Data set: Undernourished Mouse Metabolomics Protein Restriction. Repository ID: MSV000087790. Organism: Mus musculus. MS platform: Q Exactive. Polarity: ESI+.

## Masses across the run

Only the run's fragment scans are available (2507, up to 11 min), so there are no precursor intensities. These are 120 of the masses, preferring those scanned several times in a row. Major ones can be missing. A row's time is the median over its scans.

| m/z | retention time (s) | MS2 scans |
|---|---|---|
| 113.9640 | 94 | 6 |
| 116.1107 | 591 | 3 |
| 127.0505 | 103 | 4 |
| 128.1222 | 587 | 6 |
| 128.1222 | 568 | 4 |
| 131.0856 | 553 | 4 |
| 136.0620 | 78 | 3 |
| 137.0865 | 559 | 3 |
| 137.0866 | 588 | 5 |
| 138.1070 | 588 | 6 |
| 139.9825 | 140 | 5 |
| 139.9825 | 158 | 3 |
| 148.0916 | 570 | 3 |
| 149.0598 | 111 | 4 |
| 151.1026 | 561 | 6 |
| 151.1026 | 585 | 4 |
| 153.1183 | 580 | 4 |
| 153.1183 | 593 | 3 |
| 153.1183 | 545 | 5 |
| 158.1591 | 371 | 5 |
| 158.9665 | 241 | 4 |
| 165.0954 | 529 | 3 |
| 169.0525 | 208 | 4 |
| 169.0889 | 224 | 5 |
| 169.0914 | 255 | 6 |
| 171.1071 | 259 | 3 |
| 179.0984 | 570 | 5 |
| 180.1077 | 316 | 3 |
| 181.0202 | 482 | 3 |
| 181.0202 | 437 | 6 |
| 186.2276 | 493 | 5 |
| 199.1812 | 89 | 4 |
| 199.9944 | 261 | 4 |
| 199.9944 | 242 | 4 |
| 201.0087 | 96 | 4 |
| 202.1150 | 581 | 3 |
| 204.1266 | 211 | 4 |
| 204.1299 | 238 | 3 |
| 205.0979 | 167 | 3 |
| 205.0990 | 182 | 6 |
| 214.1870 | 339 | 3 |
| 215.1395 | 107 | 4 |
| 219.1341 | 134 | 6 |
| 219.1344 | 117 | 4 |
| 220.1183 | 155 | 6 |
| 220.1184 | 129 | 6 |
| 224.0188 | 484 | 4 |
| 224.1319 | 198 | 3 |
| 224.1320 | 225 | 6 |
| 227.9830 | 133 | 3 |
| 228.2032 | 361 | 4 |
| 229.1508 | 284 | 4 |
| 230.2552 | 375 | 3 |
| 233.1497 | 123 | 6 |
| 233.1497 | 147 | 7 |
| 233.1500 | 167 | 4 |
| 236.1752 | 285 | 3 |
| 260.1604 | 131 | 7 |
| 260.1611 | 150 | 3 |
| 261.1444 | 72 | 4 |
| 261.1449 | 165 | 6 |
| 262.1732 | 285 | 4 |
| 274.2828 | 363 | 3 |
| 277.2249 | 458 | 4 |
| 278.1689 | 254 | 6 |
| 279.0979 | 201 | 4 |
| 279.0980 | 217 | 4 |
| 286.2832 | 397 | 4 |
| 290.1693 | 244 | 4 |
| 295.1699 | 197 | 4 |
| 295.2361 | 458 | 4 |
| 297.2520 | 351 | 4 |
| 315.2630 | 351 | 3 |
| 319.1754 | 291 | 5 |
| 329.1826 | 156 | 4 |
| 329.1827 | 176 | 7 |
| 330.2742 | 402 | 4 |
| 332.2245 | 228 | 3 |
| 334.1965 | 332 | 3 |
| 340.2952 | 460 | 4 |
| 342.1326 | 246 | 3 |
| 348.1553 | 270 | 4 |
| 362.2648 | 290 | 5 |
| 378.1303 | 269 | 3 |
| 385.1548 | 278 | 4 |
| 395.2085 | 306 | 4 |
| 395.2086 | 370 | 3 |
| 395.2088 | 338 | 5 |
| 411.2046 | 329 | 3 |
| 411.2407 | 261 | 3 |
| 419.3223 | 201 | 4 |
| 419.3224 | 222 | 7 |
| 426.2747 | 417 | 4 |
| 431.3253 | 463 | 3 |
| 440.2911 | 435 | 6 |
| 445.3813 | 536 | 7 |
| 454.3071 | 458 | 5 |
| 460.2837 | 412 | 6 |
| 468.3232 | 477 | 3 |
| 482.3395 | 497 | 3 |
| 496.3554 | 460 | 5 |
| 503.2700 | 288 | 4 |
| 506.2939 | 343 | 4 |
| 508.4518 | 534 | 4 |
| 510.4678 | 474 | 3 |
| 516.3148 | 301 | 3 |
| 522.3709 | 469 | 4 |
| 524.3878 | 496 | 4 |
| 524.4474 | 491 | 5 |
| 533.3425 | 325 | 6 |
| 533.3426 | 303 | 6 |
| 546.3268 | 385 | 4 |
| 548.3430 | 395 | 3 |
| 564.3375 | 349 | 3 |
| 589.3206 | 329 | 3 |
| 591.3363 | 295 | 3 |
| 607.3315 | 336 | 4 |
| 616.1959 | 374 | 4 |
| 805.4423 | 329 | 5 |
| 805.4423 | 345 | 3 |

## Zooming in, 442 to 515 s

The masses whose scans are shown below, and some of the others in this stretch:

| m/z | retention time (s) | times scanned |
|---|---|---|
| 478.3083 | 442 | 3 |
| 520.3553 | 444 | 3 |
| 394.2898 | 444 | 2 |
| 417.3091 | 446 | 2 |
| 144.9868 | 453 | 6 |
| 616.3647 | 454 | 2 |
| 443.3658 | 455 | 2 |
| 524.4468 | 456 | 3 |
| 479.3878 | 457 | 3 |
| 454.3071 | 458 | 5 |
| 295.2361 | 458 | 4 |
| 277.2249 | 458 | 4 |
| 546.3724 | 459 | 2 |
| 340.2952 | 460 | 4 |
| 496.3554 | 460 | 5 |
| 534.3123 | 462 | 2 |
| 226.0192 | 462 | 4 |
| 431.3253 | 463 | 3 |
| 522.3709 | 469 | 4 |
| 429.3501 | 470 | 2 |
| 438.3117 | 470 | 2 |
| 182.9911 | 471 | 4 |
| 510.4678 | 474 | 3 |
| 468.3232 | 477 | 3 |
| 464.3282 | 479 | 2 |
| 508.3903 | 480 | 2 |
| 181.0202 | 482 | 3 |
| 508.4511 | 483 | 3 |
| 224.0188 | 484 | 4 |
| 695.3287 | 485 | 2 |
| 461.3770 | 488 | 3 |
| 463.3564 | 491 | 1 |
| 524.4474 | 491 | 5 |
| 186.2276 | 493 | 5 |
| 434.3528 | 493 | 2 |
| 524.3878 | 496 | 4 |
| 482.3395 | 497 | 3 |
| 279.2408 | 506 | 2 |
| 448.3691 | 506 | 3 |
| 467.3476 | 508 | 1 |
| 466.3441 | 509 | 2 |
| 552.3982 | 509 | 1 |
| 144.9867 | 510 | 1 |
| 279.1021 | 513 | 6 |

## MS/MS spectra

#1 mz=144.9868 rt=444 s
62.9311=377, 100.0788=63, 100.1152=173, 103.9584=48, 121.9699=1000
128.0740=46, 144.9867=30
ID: Reads as inorganic or metal-containing ion. Confidence 0.80.

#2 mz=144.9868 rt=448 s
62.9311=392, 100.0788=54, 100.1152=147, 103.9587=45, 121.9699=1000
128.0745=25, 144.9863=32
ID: Reads as inorganic or metal-containing ion. Confidence 0.80.

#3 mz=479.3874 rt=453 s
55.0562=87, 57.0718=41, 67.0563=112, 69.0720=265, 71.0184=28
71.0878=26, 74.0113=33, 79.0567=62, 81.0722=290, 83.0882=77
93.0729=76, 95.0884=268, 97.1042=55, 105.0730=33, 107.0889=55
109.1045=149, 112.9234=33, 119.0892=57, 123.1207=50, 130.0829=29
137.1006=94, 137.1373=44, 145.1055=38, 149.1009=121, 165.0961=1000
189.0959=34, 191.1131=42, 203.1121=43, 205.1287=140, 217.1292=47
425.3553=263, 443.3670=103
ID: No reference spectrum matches. No formula scored well. Mass differences fit 2 H2O to 443.3670, 3 H2O to 425.3553.

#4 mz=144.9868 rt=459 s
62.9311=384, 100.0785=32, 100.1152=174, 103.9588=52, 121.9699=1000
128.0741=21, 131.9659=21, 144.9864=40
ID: Reads as inorganic or metal-containing ion. Confidence 0.80.

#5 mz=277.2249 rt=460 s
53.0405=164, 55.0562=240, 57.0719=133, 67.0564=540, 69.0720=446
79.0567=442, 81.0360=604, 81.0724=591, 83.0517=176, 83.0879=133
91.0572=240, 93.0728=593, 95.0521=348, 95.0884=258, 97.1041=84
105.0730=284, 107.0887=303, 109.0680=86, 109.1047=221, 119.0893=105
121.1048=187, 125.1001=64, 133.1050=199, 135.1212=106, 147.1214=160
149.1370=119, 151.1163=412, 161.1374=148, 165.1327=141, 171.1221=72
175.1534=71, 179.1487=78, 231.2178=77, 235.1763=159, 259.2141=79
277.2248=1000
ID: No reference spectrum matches. No formula scored well. Mass differences fit H2O to 259.2141, C3H6 to 235.1763, CH2O2 to 231.2178.

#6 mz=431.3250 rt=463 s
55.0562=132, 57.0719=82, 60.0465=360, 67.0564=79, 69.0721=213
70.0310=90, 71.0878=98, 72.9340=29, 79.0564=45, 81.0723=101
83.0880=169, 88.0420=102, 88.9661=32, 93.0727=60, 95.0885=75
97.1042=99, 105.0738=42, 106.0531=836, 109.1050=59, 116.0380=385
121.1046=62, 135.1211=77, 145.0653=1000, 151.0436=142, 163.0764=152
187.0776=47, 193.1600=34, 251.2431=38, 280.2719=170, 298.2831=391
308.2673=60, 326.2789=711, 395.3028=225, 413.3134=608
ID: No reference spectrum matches. No formula scored well. Mass differences fit H2O to 413.3134, 2 H2O to 395.3028.

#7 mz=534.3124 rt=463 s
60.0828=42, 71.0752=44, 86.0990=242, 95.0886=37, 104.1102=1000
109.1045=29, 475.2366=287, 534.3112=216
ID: The ion is C24H50NNaO8P+. A better scan would help confirm this. Some main peaks are unassigned, so the spectrum may be mixed.

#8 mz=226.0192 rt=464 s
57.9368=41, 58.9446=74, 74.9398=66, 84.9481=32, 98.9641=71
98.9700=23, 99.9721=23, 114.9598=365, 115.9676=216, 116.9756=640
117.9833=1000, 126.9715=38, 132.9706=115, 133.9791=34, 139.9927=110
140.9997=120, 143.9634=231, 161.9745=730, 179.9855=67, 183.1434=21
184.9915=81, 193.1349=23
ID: Reads as inorganic or metal-containing ion. Confidence 0.80.

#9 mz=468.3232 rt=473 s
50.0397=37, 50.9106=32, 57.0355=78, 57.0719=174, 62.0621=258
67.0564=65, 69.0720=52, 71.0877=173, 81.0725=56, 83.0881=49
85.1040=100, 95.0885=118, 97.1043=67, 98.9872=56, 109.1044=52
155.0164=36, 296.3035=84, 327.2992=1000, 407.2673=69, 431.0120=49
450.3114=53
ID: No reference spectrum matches. Ranked ion formulas (unconfirmed): C28H42N3O3+ 0.12.

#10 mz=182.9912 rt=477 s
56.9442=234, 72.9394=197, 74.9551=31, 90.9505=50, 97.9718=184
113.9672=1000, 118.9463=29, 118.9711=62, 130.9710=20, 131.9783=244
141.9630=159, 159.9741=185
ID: Reads as inorganic or metal-containing ion. Confidence 0.80.

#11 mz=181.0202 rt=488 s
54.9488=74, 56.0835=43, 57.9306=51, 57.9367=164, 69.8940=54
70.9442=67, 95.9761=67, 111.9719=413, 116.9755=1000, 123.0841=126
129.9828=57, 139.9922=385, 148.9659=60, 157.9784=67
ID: Reads as inorganic or metal-containing ion. Confidence 0.80.

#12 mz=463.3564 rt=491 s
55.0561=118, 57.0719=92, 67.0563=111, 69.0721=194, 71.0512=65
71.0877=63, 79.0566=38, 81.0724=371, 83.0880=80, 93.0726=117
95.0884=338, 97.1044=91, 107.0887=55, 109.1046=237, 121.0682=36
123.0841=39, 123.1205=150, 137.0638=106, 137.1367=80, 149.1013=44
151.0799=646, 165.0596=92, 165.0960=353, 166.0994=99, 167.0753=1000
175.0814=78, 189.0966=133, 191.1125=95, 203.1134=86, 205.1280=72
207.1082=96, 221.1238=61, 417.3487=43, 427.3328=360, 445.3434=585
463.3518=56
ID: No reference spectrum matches. No formula scored well. Mass differences fit H2O to 445.3434, 2 H2O to 427.3328.

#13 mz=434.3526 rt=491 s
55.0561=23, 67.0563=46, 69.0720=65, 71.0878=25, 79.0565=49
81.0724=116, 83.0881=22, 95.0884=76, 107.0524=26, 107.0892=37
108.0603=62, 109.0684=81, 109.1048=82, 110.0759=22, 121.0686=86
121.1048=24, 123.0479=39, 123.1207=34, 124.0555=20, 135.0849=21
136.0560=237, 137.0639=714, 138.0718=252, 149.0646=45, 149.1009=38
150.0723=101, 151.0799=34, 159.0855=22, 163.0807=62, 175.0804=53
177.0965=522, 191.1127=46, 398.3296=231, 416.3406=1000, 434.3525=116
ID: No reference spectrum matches. No formula scored well. Mass differences fit H2O to 416.3406, 2 H2O to 398.3296.

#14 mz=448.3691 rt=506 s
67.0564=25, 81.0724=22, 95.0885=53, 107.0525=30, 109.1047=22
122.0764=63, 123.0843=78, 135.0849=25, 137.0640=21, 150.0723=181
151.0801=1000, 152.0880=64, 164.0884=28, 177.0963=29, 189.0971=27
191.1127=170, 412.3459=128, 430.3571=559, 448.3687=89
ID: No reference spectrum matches. No formula scored well. Mass differences fit H2O to 430.3571, 2 H2O to 412.3459.

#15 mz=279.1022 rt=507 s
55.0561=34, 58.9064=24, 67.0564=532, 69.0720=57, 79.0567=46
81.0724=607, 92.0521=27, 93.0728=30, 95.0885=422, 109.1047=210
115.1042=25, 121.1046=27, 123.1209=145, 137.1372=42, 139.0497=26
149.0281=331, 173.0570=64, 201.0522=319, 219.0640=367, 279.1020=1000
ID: Ion formula probably C18H15O3+. A better scan would help confirm this. Some main peaks are unassigned, so the spectrum may be mixed.

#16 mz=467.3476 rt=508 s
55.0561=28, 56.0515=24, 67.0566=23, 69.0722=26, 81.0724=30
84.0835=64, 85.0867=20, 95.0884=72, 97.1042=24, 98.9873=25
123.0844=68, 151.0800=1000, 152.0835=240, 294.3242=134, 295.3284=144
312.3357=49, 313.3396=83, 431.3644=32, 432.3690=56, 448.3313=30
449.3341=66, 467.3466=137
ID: Ion formula probably C29H48NaO3+. Another ion of the same compound would help confirm this. Some main peaks are unassigned, so the spectrum may be mixed.

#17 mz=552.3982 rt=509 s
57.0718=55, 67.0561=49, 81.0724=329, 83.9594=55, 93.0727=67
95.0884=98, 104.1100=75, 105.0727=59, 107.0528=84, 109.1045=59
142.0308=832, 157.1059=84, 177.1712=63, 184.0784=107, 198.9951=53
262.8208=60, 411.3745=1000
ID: Ion formula probably C28H57NO7P+. The selected precursor is its M+2 isotope peak.

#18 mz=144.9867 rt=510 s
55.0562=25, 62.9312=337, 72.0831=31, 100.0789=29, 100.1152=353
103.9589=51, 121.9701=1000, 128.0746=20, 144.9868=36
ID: Reads as inorganic or metal-containing ion. Confidence 0.80.

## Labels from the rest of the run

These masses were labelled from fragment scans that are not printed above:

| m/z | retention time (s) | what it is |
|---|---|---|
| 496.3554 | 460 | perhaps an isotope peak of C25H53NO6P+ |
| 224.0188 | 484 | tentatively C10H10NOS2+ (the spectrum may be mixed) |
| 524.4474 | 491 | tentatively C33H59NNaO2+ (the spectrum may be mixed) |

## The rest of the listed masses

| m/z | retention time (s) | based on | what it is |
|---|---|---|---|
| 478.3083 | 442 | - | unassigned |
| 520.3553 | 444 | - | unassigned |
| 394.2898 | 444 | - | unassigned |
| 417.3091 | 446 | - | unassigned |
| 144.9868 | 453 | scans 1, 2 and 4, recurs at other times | probably an inorganic or metal-containing ion (perhaps background, or a peak's tail) |
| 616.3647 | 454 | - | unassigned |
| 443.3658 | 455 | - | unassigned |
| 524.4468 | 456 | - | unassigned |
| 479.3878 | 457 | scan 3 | unassigned |
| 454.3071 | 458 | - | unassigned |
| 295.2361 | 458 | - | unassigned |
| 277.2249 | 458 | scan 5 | unassigned |
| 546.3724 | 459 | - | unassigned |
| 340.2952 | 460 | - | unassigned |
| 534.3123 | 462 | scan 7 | probably C24H50NNaO8P+ (the spectrum may be mixed) |
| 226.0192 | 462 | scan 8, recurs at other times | probably an inorganic or metal-containing ion (perhaps background, or a peak's tail) |
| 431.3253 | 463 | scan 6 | unassigned |
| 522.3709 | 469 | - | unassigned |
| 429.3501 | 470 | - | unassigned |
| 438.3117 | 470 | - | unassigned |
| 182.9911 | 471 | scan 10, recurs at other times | probably an inorganic or metal-containing ion (perhaps background, or a peak's tail) |
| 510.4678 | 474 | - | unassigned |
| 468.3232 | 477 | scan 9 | unassigned |
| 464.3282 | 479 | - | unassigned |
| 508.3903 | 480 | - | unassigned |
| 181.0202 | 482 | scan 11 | probably an inorganic or metal-containing ion |
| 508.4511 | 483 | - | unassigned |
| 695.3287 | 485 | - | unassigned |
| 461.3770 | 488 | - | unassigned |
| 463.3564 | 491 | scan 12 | unassigned |
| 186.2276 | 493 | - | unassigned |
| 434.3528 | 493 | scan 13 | unassigned |
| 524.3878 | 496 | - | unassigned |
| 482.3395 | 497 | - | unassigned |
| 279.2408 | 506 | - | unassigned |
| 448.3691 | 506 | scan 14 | unassigned |
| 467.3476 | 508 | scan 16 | tentatively C29H48NaO3+ (the spectrum may be mixed) |
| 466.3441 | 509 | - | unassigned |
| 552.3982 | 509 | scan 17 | perhaps an isotope peak of C28H57NO7P+ |
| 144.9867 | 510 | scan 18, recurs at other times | probably an inorganic or metal-containing ion (perhaps background, or a peak's tail) |
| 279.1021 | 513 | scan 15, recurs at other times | tentatively C18H15O3+ (the spectrum may be mixed) (perhaps background, or a peak's tail) |